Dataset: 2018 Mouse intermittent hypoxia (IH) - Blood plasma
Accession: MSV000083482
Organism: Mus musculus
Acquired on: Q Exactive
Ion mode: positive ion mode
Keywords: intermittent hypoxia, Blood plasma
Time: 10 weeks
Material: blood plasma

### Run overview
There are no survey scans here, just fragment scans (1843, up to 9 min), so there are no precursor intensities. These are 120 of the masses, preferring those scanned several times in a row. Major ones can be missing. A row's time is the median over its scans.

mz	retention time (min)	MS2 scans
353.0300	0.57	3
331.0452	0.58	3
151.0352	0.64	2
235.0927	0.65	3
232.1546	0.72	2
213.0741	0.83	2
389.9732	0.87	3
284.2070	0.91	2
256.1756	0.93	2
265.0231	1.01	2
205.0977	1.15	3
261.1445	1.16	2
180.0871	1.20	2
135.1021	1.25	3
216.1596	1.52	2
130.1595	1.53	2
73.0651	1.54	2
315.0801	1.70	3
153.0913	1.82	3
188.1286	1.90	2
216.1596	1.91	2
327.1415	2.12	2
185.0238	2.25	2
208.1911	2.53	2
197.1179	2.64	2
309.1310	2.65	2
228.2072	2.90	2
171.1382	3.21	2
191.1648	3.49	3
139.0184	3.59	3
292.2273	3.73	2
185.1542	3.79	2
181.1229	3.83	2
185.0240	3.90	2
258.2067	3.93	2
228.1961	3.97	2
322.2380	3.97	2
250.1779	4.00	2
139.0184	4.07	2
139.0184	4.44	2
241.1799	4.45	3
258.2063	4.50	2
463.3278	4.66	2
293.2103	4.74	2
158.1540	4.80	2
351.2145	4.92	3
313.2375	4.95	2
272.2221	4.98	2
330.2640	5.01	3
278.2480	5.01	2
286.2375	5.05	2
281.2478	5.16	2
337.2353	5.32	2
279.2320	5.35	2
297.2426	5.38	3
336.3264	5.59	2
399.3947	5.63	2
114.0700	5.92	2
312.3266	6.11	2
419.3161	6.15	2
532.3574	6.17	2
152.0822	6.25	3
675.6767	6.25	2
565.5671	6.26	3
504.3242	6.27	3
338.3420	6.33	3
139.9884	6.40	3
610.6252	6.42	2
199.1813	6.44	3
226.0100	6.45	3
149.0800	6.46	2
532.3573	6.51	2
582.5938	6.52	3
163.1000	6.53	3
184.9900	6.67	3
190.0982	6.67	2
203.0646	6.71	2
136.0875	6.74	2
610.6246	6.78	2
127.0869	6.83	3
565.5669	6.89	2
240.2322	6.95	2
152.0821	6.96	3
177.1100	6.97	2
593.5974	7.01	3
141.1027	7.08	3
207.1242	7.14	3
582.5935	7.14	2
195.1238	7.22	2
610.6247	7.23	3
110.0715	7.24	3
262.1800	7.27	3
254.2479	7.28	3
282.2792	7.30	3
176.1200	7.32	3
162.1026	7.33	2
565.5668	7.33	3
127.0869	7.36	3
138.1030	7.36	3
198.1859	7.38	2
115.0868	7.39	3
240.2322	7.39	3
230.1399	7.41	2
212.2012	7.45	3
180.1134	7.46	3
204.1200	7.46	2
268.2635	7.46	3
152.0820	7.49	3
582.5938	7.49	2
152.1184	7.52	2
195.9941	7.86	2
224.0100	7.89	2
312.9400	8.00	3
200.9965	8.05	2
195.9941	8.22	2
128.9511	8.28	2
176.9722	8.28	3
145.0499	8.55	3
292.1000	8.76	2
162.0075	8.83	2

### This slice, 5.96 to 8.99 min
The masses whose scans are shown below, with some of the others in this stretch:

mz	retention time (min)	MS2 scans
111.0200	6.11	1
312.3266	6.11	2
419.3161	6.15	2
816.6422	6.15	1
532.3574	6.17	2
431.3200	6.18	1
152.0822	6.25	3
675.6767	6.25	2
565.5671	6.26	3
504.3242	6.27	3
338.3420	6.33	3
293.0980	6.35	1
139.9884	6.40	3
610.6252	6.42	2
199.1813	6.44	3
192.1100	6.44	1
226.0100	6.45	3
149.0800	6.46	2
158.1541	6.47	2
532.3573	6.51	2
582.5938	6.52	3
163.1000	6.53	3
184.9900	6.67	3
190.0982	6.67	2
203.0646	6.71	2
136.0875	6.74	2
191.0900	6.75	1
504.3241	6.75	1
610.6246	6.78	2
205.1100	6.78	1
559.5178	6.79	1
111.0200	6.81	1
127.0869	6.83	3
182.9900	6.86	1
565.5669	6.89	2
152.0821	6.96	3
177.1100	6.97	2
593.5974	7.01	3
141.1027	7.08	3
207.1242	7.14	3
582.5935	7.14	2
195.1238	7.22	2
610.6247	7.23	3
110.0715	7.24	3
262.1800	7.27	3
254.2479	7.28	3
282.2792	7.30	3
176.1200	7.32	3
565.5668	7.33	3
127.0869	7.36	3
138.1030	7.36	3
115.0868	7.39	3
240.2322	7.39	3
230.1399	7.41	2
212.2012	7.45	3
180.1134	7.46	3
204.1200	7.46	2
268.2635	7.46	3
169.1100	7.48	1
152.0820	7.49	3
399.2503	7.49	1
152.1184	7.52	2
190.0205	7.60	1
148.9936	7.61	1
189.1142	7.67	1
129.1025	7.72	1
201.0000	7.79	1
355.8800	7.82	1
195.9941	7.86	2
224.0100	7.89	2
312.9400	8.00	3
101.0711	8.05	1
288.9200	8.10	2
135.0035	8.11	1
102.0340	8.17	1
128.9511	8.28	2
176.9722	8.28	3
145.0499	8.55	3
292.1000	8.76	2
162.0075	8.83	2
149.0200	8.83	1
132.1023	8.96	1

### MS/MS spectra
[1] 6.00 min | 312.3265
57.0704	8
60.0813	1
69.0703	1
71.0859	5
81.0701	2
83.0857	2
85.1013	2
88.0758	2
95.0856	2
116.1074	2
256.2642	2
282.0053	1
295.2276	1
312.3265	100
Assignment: C20H42NO+; most likely C20H41NO as [M+H]+. No structure assigned. (p = 0.94)

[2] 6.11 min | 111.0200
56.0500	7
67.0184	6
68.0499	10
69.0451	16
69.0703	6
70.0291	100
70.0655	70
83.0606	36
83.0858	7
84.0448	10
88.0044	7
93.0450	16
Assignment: Low-mass fragments fit 67.0184 C4H3O+. No formula scored well. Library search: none.

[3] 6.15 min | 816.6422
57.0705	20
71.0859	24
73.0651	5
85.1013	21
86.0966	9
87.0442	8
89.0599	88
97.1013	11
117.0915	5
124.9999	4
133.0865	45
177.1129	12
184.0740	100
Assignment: Low-mass fragments fit 133.0865 C6H13O3+, 89.0599 C4H9O2+, 85.1013 C6H13+, 71.0859 C5H11+, 57.0705 C4H9+. No formula scored well. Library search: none.

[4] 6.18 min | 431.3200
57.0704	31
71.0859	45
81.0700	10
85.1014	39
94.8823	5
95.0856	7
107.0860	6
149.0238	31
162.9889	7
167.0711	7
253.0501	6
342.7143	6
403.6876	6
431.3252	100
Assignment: Low-mass fragments fit 167.0711 C9H11O3+, 85.1014 C6H13+, 81.0700 C6H9+, 71.0859 C5H11+, 57.0704 C4H9+. Ranked ion formulas (unconfirmed): C24H47O4S+ 0.83. Top candidate: [M+H]+ of C24H46O4S. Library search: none.

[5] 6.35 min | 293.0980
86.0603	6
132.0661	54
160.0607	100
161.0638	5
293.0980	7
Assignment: Likely EDTA, O=C(O)CN(CCN(CC(=O)O)CC(=O)O)CC(=O)O or a close isomer (C10H16N2O8, [M+H]+). (p = 0.83). Class: Carboxylic acids and derivatives.
Ranked candidates for C10H16N2O8 [M+H]+: 0.46 EDTA, O=C(O)CN(CCN(CC(=O)O)CC(=O)O)CC(=O)O | 0.54 not listed

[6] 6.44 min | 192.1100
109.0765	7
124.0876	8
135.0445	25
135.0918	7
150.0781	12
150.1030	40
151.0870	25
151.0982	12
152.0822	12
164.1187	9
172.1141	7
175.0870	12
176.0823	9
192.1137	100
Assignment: Low-mass fragments fit 109.0765 C6H9N2+. No formula scored well. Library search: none.

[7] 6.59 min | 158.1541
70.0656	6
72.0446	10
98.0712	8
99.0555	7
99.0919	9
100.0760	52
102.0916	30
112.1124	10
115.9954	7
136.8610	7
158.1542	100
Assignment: Fragments: 112.1124 C7H14N+, 102.0916 C5H12NO+, 100.0760 C5H10NO+. The ion is C9H20NO+. May be an in-source fragment. (p = 1.00)

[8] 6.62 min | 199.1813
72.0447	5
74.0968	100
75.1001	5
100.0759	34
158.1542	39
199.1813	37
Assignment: Assigned ions: 158.1542 C9H20NO+, 100.0759 C5H10NO+, 74.0968 C4H12N+, 72.0447 C3H6NO+. The ion is C11H23N2O+. (p = 0.99) Class: Organic carbonic acids and derivatives.

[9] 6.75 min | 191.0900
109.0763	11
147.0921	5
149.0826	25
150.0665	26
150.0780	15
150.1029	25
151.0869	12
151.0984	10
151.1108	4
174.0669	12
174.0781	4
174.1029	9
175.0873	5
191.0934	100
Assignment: Fragments: 151.0869 C8H11N2O+, 150.0665 C7H8N3O+, 149.0826 C7H9N4+. Tentative composition C9H11N4O+. (p = 0.83)

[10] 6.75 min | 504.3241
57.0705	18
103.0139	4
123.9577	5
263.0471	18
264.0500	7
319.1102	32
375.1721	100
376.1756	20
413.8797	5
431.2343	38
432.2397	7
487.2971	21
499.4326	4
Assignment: Neutral losses: NH3 to 487.2971. [M+NH4]+ of C29H43O4P; best candidate, uncertain: CC(C)(C)c1cc2c(c(C(C)(C)C)c1)OP(=O)(O)Oc1c(cc(C(C)(C)C)cc1C(C)(C)C)C2. (p = 0.61).
Ranked candidates for C29H43O4P [M+NH4]+: 0.61 CC(C)(C)c1cc2c(c(C(C)(C)C)c1)OP(=O)(O)Oc1c(cc(C(C)(C)C)cc1C(C)(C)C)C2 | 0.39 not listed

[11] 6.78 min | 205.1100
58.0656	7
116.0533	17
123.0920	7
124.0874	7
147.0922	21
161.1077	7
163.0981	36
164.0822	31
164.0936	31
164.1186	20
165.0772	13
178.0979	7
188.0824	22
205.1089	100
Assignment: Low-mass fragments fit 163.0981 C8H11N4+, 161.1077 C10H13N2+, 147.0922 C9H11N2+, 123.0920 C7H11N2+, 58.0656 C3H8N+. No formula scored well. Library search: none.

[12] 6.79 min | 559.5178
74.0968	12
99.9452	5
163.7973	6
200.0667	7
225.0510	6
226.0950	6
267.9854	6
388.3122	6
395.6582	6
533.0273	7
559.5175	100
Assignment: The ion is C34H68N2NaO2+. Another ion of the same compound would help confirm this.

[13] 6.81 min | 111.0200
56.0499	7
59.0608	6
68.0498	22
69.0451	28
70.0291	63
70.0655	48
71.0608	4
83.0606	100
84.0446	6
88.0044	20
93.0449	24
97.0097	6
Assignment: No formula scored well. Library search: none.

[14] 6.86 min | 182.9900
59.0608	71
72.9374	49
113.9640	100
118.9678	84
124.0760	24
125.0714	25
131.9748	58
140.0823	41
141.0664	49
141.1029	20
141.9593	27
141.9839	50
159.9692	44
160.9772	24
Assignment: Likely inorganic or metal-containing ion. A better scan would help confirm this. (p = 0.78)

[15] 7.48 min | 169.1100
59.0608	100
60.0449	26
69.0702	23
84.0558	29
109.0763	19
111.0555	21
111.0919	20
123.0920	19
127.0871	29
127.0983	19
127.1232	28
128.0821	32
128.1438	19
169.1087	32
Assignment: Tentative composition C7H13N4O+. (p = 0.85)

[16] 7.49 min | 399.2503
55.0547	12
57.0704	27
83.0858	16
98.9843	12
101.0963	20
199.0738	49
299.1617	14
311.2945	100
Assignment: Assigned product ions: 199.0738 C6H16O5P+, 57.0704 C4H9+. Likely Tri(butoxyethyl)phosphate, CCCCOCCOP(=O)(OCCOCCCC)OCCOCCCC (C18H39O7P, [M+H]+). (p = 0.90). Class: Organic phosphoric acids and derivatives.
Ranked candidates for C18H39O7P [M+H]+: 0.90 Tri(butoxyethyl)phosphate, CCCCOCCOP(=O)(OCCOCCCC)OCCOCCCC | 0.10 not listed

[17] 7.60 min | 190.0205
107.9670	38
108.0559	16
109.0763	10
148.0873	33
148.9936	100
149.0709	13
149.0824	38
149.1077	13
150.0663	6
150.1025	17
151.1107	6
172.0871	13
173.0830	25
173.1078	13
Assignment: No formula scored well. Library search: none.

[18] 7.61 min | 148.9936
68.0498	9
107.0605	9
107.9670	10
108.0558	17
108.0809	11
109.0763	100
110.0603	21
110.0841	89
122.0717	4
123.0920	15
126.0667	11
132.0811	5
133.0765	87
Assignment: No formula scored well. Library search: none.

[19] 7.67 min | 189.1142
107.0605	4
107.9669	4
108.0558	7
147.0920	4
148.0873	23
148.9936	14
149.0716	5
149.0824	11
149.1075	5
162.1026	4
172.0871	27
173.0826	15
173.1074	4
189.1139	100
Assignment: Neutral losses: NH3 to 172.0871, HCN to 162.1026. Tentative composition C10H13N4+. A better scan would help confirm this. (p = 0.61)

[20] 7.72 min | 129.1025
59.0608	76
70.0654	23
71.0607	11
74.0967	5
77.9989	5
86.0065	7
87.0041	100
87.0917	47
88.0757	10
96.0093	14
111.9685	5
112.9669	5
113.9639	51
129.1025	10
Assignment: Neutral losses: C2H2O to 87.0917. C6H13N2O+; most likely C6H12N2O as [M+H]+. No structure assigned. Much of the strong signal is not assigned to this ion.

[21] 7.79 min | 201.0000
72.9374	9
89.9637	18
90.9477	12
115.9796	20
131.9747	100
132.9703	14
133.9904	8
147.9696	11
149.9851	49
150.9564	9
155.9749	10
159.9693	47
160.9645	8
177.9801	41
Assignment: Likely inorganic or metal-containing ion. (p = 0.80)

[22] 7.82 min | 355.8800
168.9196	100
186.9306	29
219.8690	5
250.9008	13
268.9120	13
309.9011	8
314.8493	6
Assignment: Likely inorganic or metal-containing ion. (p = 0.80)

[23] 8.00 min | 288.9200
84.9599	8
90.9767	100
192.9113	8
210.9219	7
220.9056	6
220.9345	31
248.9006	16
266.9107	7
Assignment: Likely inorganic or metal-containing ion. (p = 0.80)

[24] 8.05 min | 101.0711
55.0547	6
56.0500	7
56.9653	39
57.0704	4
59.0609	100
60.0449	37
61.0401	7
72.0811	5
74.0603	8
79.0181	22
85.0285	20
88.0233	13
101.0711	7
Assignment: Neutral losses: C2H2O to 59.0609. Tentative composition C4H9N2O+. (p = 0.88)

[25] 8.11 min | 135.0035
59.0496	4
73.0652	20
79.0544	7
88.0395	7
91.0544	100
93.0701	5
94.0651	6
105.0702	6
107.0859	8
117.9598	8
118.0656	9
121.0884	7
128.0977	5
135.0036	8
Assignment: No formula scored well. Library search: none.

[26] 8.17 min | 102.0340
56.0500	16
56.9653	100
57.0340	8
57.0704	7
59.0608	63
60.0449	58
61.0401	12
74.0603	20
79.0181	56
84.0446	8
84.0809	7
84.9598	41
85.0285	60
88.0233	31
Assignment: No formula scored well. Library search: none.

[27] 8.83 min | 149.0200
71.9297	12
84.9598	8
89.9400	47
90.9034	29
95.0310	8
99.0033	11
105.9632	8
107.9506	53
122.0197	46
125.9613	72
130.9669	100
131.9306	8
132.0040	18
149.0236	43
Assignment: Likely inorganic or metal-containing ion. (p = 0.65)

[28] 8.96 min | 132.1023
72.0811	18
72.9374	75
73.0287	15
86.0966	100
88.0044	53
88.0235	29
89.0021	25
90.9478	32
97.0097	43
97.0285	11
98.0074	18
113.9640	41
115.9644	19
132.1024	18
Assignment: Neutral losses: CH2O2 to 86.0966, C3H9N to 73.0287, C2H4O2 to 72.0811. C6H14NO2+; most likely C6H13NO2 as [M+H]+. No structure assigned. Much of the strong signal is not assigned to this ion.

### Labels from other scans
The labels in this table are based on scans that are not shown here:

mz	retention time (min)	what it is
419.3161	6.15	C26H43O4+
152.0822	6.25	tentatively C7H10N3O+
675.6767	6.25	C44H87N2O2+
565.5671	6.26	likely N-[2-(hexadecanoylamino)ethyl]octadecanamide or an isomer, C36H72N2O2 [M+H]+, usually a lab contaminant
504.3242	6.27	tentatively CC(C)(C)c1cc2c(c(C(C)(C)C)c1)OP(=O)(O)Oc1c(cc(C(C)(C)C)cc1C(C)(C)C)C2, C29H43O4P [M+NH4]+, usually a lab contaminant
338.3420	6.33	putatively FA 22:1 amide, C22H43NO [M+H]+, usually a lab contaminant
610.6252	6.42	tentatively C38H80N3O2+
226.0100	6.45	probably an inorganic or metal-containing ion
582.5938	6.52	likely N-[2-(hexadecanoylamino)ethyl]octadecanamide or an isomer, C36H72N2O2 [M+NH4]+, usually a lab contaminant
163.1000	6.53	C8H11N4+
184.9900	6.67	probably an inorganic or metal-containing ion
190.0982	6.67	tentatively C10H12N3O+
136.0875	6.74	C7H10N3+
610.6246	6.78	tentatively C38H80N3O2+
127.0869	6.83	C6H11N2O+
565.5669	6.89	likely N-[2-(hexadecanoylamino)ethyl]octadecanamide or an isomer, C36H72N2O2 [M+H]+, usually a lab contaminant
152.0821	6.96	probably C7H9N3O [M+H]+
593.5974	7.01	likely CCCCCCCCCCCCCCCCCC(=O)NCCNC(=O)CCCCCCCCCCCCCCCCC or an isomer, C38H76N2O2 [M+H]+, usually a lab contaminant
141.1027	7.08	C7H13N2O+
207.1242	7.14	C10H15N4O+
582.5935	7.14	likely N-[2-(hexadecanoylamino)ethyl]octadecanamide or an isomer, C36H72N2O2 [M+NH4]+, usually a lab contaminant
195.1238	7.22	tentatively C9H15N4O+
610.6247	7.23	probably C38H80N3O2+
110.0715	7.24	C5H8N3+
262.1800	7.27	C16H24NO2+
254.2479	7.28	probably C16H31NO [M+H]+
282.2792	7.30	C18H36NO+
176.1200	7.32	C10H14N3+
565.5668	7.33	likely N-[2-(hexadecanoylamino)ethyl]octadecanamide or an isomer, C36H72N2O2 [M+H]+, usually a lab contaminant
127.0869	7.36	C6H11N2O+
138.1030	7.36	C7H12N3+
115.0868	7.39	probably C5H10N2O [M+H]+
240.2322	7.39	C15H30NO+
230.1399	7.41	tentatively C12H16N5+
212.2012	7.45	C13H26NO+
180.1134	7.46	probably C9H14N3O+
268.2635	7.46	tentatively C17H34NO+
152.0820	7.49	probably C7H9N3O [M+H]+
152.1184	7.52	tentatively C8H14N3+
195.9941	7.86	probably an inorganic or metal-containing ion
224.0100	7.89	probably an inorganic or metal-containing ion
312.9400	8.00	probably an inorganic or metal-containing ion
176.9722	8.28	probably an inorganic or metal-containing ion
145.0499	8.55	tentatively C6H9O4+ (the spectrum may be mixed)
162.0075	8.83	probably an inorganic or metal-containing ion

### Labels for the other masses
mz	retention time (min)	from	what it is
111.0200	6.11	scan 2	no label
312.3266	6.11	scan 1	probably C20H41NO [M+H]+
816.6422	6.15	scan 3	no label
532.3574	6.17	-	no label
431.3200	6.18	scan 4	no label
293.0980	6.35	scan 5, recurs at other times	likely EDTA or an isomer, C10H16N2O8 [M+H]+, usually a lab contaminant (perhaps background, or a peak's tail)
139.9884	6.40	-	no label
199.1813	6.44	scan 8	C11H23N2O+
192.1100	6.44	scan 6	no label
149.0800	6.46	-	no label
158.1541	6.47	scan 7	C9H20NO+
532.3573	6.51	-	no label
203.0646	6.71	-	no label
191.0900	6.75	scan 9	tentatively C9H11N4O+
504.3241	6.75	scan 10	tentatively CC(C)(C)c1cc2c(c(C(C)(C)C)c1)OP(=O)(O)Oc1c(cc(C(C)(C)C)cc1C(C)(C)C)C2, C29H43O4P [M+NH4]+, usually a lab contaminant
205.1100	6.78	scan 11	no label
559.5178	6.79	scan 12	probably C34H68N2NaO2+
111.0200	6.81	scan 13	no label
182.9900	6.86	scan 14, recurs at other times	probably an inorganic or metal-containing ion (perhaps background, or a peak's tail)
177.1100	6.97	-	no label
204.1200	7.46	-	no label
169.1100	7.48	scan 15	tentatively C7H13N4O+
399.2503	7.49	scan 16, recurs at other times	likely Tri(butoxyethyl)phosphate, C18H39O7P [M+H]+, usually a lab contaminant (perhaps background, or a peak's tail)
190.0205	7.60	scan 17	no label
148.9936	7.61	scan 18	no label
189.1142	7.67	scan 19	tentatively C10H13N4+
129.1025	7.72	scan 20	probably C6H12N2O [M+H]+ (the spectrum may be mixed)
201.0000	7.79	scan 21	probably an inorganic or metal-containing ion
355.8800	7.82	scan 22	probably an inorganic or metal-containing ion
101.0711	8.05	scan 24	tentatively C4H9N2O+
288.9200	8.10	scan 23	probably an inorganic or metal-containing ion
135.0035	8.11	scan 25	no label
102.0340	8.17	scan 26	no label
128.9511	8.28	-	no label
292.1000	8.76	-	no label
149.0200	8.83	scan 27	probably an inorganic or metal-containing ion
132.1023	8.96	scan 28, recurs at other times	probably C6H13NO2 [M+H]+ (the spectrum may be mixed) (perhaps background, or a peak's tail)